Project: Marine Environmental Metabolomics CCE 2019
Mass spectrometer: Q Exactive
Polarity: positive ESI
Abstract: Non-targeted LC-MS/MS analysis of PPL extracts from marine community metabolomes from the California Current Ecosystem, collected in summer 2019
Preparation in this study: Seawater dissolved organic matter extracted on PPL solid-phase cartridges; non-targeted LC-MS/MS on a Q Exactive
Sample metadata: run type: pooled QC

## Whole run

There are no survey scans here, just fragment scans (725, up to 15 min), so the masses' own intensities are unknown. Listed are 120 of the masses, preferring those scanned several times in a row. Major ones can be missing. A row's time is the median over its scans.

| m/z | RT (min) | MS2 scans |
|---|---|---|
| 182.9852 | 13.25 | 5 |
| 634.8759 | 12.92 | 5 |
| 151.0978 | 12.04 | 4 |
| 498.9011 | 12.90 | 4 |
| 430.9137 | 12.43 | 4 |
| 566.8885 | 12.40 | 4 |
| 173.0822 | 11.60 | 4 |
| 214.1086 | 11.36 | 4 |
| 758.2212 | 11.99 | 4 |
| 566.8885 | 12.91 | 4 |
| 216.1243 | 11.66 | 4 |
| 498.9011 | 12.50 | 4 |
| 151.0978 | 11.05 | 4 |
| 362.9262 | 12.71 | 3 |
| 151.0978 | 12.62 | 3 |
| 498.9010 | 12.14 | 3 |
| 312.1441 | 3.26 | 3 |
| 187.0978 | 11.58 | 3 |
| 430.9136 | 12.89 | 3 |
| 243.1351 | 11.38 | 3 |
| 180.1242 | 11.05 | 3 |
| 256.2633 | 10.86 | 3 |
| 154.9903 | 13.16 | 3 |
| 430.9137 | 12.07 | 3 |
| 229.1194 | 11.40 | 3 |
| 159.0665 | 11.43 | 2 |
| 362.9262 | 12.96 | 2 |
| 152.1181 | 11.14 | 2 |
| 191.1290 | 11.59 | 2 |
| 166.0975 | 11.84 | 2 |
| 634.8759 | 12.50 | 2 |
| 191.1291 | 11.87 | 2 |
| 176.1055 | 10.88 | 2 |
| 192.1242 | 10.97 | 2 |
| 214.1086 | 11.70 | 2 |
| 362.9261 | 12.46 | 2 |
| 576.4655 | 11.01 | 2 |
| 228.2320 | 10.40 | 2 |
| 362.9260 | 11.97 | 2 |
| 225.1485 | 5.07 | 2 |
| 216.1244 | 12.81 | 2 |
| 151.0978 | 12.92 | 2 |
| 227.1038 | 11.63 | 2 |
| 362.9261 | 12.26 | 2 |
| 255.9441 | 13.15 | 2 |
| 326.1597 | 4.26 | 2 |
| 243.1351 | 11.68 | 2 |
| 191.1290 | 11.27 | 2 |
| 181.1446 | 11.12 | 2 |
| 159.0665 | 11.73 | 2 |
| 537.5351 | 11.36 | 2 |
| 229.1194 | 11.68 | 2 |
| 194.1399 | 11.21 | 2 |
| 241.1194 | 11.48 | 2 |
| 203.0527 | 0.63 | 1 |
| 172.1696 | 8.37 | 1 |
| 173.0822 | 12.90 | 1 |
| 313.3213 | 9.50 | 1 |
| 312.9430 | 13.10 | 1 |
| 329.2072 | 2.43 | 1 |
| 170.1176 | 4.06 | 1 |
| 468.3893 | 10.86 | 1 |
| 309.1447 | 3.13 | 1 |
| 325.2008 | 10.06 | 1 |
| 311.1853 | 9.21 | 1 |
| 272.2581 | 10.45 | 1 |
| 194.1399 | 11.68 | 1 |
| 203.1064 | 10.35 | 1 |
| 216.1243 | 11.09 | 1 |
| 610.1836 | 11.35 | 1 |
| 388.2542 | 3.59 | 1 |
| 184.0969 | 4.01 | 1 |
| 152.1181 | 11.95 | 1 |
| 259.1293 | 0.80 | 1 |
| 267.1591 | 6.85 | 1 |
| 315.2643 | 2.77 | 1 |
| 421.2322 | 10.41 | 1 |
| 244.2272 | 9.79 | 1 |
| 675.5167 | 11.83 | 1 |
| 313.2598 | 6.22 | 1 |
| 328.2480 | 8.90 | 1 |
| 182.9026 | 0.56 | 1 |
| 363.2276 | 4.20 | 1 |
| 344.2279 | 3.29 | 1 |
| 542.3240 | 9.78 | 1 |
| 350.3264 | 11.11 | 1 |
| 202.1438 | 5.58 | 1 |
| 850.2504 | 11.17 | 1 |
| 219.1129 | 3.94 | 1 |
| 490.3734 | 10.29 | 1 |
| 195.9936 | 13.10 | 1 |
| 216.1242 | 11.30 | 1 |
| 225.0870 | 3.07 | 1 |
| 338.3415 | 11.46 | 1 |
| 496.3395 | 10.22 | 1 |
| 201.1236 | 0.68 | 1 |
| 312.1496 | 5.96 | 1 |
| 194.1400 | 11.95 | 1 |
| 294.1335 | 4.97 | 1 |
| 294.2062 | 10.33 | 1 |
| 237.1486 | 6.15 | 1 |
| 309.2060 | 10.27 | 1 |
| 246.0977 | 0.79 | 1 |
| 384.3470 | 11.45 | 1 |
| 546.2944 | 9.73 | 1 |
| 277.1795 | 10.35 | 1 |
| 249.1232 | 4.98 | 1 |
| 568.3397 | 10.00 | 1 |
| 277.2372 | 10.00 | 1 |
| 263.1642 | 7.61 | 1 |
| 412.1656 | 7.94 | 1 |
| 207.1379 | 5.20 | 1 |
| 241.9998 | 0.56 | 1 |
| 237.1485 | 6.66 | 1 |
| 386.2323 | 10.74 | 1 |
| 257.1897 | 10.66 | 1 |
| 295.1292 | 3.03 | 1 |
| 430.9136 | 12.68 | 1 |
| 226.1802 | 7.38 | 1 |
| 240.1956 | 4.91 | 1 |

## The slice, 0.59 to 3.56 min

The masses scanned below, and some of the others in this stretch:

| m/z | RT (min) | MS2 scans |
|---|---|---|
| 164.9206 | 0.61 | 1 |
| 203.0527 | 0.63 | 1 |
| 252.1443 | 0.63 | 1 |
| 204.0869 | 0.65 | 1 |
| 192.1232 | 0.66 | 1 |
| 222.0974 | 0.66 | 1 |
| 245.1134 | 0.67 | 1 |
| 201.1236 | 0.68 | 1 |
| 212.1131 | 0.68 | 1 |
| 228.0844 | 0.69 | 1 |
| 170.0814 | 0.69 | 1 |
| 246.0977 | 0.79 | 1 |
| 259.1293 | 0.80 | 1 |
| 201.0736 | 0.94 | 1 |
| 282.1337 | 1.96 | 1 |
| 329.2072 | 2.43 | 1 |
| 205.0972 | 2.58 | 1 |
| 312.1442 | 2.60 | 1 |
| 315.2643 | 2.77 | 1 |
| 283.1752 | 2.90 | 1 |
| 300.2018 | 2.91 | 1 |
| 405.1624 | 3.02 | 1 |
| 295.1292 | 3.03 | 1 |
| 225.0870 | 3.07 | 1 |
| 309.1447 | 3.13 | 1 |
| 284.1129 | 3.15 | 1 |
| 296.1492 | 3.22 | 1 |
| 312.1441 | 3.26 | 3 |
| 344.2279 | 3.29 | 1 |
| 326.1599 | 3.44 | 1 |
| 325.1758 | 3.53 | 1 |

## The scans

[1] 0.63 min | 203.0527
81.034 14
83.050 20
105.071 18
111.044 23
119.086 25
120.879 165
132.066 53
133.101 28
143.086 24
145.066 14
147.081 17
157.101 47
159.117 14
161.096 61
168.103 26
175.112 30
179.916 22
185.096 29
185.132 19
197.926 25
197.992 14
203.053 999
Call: Low-mass fragments fit 143.086 C11H11+, 105.071 C8H9+.

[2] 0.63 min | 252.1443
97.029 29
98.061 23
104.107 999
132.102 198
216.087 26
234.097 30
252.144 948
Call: Ion C10H22NO6+, likely [M]+ of C10H22NO6; structure open.
Fragment ions: 252.144: C10H22NO6+ (precursor) | 132.102: C6H14NO2+ | 104.107: C5H14NO+
Candidates for C10H22NO6 [M]+, with the chance of each: C[N+](C)(C)CCOC(=O)C(O)C(O)C(O)CO (in silico), p=0.20 | other, p=0.80

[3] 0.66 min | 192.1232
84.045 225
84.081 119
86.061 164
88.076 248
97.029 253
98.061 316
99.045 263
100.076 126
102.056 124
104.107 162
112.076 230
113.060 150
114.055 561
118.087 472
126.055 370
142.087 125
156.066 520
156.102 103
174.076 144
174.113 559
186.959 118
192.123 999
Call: Ion C8H18NO4+, likely [M+H]+ of C8H17NO4; structure open.
Fragment ions: 192.123: C8H18NO4+ (precursor) | 174.113: C8H16NO3+ (loss of H2O) | 156.102: C8H14NO2+ (loss of 2 H2O) | 142.087: C7H12NO2+ | 126.055: C6H8NO2+ | 118.087: C5H12NO2+ (loss of C3H6O2) | 114.055: C5H8NO2+ | 113.060: C6H9O2+ | 112.076: C6H10NO+ | 104.107: C5H14NO+ (loss of C3H4O3) | 102.056: C4H8NO2+ (loss of C4H10O2) | 100.076: C5H10NO+ (loss of C3H8O3) | 99.045: C5H7O2+ | 98.061: C5H8NO+ | 97.029: C5H5O2+ | 88.076: C4H10NO+ | 86.061: C4H8NO+ | 84.081: C5H10N+ | 84.045: C4H6NO+

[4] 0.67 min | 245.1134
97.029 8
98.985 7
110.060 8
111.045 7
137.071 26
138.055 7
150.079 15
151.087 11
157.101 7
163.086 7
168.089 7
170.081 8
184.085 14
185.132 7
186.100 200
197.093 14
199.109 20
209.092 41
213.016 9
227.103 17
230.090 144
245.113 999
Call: Likely Palythine, COC1=C(NCC(=O)O)CC(O)(CO)CC1=N (C10H16N2O5, [M+H]+). Class: Carboxylic acids and derivatives.
Fragment ions: 245.113: C10H17N2O5+ (precursor) | 230.090: C9H14N2O5+• | 227.103: C10H15N2O4+ (loss of H2O) | 209.092: C10H13N2O3+ (loss of 2 H2O) | 197.093: C9H13N2O3+ (loss of CH4O2) | 170.081: C8H12NO3+ (*C1=C(OC)C(=N)CC(O)(CO)C1) | 151.087: C8H11N2O+ (loss of C2H6O4) | 137.071: C7H9N2O+ | 97.029: C5H5O2+
Candidates for C10H16N2O5 [M+H]+, with the chance of each: Palythine, COC1=C(NCC(=O)O)CC(O)(CO)CC1=N, p=0.79 | other, p=0.21

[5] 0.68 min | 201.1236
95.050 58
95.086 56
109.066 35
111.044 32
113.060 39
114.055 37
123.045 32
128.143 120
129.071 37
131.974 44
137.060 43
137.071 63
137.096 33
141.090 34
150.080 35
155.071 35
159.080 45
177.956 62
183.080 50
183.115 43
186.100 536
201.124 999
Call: Best ion formula, uncertain: C9H17N2O3+.
Fragment ions: 201.124: C9H17N2O3+ (precursor) | 155.071: C8H11O3+ (loss of CH6N2) | 137.071: C7H9N2O+ | 137.060: C8H9O2+ | 123.045: C7H7O2+ | 114.055: C5H8NO2+ (loss of C4H9NO) | 113.060: C6H9O2+ (loss of C3H8N2O) | 111.044: C6H7O2+ (loss of C3H10N2O) | 109.066: C7H9O+ (loss of C2H8N2O2) | 95.086: C7H11+ | 95.050: C6H7O+

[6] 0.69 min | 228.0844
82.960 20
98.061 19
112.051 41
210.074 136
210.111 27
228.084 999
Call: Best ion formula, uncertain: C8H15NNaO5+.
Fragment ions: 228.084: C8H15NNaO5+ (precursor) | 210.074: C8H13NNaO4+ (loss of H2O) | 98.061: C5H8NO+

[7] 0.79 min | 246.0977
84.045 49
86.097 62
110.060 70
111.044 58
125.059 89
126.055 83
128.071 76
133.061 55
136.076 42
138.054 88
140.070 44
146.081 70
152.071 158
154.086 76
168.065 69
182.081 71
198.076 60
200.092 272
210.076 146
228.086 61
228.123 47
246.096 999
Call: Losses from the precursor: C6H10O5 to 84.045. Low-mass fragments fit 152.071 C8H10NO2+, 136.076 C8H10NO+, 128.071 C6H10NO2+, 126.055 C6H8NO2+, 111.044 C6H7O2+, 110.060 C6H8NO+, 86.097 C5H12N+, 84.045 C4H6NO+. Possible markers: 136.076 (tyrosine immonium), 86.097 (leucine or isoleucine immonium), 84.045 (glutamate or glutamine fragment).

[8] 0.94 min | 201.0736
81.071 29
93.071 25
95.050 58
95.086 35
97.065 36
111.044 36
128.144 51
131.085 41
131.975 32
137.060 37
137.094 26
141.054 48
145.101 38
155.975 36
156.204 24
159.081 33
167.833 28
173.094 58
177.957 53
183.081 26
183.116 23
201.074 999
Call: Best ion formula, uncertain: C7H14NaO5+. This scan alone may not settle the call.

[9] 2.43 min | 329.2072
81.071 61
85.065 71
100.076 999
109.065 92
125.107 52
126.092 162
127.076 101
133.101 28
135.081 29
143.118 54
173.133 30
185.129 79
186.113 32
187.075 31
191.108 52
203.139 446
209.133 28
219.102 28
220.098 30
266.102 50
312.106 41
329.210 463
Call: Best ion formula, uncertain: C16H29N2O5+.
Fragment ions: 329.210: C16H29N2O5+ (precursor) | 203.139: C9H19N2O3+ | 185.129: C9H17N2O2+ | 143.118: C7H15N2O+ | 127.076: C7H11O2+ | 126.092: C7H12NO+ | 125.107: C7H13N2+ | 109.065: C7H9O+ | 100.076: C5H10NO+ | 85.065: C5H9O+ | 81.071: C6H9+

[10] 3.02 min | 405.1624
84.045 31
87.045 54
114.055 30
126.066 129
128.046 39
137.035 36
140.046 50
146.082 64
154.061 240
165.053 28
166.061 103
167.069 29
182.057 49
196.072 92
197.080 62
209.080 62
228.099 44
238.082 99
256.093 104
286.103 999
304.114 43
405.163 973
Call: Formula candidates: C16H21N8O5+, score 0.20. Low-mass fragments fit 166.061 C7H8N3O2+, 154.061 C6H8N3O2+, 146.082 C6H12NO3+, 126.066 C5H8N3O+, 87.045 C4H7O2+.

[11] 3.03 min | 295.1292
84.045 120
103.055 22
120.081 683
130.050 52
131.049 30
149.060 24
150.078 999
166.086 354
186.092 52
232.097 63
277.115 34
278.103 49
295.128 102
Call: Likely Glutamylphenylalanine, NC(CCC(=O)NC(Cc1ccccc1)C(=O)O)C(=O)O (C14H18N2O5, [M+H]+). Class: Carboxylic acids and derivatives.
Fragment ions: 295.128: C14H19N2O5+ (precursor) | 278.103: C14H16NO5+ (loss of NH3) | 232.097: C13H14NO3+ (loss of CH5NO2) | 186.092: C12H12NO+ | 166.086: C9H12NO2+ (*NC(Cc1ccccc1)C(=O)O) | 150.078: C5H12NO4+ | 130.050: C5H8NO3+ (*C(=O)CCC(N)C(=O)O) | 120.081: C8H10N+ phenylalanine immonium | 84.045: C4H6NO+
Candidates for C14H18N2O5 [M+H]+, with the chance of each: Glutamylphenylalanine, NC(CCC(=O)NC(Cc1ccccc1)C(=O)O)C(=O)O, p=0.76 | other, p=0.24

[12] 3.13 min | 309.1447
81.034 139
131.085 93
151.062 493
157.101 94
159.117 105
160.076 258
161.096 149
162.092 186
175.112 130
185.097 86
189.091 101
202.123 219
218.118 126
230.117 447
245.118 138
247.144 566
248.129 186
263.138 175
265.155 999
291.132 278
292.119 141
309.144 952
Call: The ion is C15H21N2O5+. This scan alone may not settle the call.
Fragment ions: 309.144: C15H21N2O5+ (precursor) | 292.119: C15H18NO5+ (loss of NH3) | 265.155: C14H21N2O3+ (loss of CO2) | 248.129: C14H18NO3+ (loss of CH3NO2) | 247.144: C14H19N2O2+ (loss of CH2O3) | 230.117: C14H16NO2+ (loss of CH5NO3) | 218.118: C13H16NO2+ (loss of C2H5NO3) | 202.123: C13H16NO+ | 189.091: C12H13O2+ | 185.097: C13H13O+ | 175.112: C12H15O+ | 162.092: C10H12NO+ | 161.096: C11H13O+ | 160.076: C10H10NO+ | 159.117: C12H15+ | 157.101: C12H13+ | 131.085: C10H11+ | 81.034: C5H5O+

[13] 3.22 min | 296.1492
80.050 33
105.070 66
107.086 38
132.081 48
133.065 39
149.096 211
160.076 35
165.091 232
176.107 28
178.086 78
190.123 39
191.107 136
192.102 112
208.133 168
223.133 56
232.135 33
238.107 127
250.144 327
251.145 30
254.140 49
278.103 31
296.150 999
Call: Ion C15H22NO5+, likely [M+H]+ of C15H21NO5; structure open.
Fragment ions: 296.150: C15H22NO5+ (precursor) | 254.140: C13H20NO4+ (loss of C2H2O) | 250.144: C14H20NO3+ (loss of CH2O2) | 238.107: C12H16NO4+ (loss of C3H6O) | 232.135: C14H18NO2+ (loss of CH2O2 + H2O) | 223.133: C13H19O3+ (loss of C2H3NO2) | 208.133: C12H18NO2+ (loss of C3H4O3) | 192.102: C11H14NO2+ | 191.107: C12H15O2+ | 190.123: C12H16NO+ | 178.086: C10H12NO2+ | 176.107: C11H14NO+ | 165.091: C10H13O2+ | 160.076: C10H10NO+ | 149.096: C10H13O+ | 133.065: C9H9O+ | 132.081: C9H10N+ | 107.086: C8H11+ | 105.070: C8H9+ | 80.050: C5H6N+

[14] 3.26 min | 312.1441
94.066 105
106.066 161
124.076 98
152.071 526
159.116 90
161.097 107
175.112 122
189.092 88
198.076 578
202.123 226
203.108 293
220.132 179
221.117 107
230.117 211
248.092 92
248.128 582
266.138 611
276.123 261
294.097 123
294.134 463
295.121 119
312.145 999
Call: The ion is C15H22NO6+.
Fragment ions: 312.145: C15H22NO6+ (precursor) | 294.134: C15H20NO5+ (loss of H2O) | 248.128: C14H18NO3+ (loss of CH2O2 + H2O) | 248.092: C13H14NO4+ | 230.117: C14H16NO2+ | 221.117: C13H17O3+ (loss of C2H5NO3) | 203.108: C13H15O2+ | 202.123: C13H16NO+ | 198.076: C9H12NO4+ | 189.092: C12H13O2+ | 175.112: C12H15O+ | 161.097: C11H13O+ | 159.116: C12H15+ | 152.071: C8H10NO2+ | 124.076: C7H10NO+ | 106.066: C7H8N+ | 94.066: C6H8N+

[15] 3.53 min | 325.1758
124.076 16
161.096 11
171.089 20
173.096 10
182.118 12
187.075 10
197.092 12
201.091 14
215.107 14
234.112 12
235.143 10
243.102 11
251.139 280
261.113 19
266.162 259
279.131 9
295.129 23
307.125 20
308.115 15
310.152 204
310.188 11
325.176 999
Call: Best ion formula, uncertain: C16H25N2O5+.
Fragment ions: 325.176: C16H25N2O5+ (precursor) | 295.129: C14H19N2O5+ (loss of C2H6) | 266.162: C14H22N2O3+• | 261.113: C15H17O4+ | 251.139: C13H19N2O3+ (loss of C3H6O2) | 243.102: C15H15O3+ | 215.107: C14H15O2+ | 201.091: C13H13O2+ | 197.092: C9H13N2O3+ | 182.118: C10H16NO2+ | 161.096: C11H13O+ | 124.076: C7H10NO+

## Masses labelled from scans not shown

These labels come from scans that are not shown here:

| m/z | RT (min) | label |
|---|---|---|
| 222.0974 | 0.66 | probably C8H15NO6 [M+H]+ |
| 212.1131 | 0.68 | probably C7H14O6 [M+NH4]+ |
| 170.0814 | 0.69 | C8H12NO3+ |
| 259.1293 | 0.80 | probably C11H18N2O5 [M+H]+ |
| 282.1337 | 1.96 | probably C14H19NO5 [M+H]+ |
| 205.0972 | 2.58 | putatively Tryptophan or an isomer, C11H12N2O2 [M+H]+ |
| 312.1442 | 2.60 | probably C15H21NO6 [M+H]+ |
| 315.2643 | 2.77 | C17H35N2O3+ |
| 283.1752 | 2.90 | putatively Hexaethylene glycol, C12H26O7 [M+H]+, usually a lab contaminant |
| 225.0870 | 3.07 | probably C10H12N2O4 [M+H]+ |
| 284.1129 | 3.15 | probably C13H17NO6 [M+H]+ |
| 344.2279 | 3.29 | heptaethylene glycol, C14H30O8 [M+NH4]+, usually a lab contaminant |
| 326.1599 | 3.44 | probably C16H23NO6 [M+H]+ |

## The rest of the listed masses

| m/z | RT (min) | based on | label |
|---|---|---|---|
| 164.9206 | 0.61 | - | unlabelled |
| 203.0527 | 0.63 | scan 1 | unlabelled |
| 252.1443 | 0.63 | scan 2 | probably C10H22NO6 [M]+ |
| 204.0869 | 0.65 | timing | probably [M+H-H2O]+ of the molecule that gives 222.0974 (C8H15NO6) |
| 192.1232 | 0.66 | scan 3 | probably C8H17NO4 [M+H]+ |
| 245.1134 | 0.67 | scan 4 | likely Palythine, C10H16N2O5 [M+H]+ |
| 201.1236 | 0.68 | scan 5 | tentatively C9H17N2O3+ |
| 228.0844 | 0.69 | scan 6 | tentatively C8H15NNaO5+ |
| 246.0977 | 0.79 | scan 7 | unlabelled |
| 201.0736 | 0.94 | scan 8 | tentatively C7H14NaO5+ |
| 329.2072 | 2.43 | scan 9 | tentatively C16H29N2O5+ |
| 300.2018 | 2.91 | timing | probably [M+NH4]+ of the molecule that gives 283.1752 (putatively Hexaethylene glycol), usually a lab contaminant |
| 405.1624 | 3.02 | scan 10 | unlabelled |
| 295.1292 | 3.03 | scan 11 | likely Glutamylphenylalanine, C14H18N2O5 [M+H]+ |
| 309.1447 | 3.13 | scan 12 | probably C15H21N2O5+ |
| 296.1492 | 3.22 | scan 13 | probably C15H21NO5 [M+H]+ |
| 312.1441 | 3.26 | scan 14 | C15H22NO6+ |
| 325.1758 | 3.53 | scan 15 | tentatively C16H25N2O5+ |

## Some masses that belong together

- At 0.66 min, 2 masses probably come from one molecule, C8H15NO6: 222.0974 [M+H]+ and 204.0869 [M+H-H2O]+.
- At 2.90 min, 2 masses probably come from one molecule, putatively Hexaethylene glycol (C12H26O7), usually a lab contaminant: 283.1752 [M+H]+ and 300.2018 [M+NH4]+.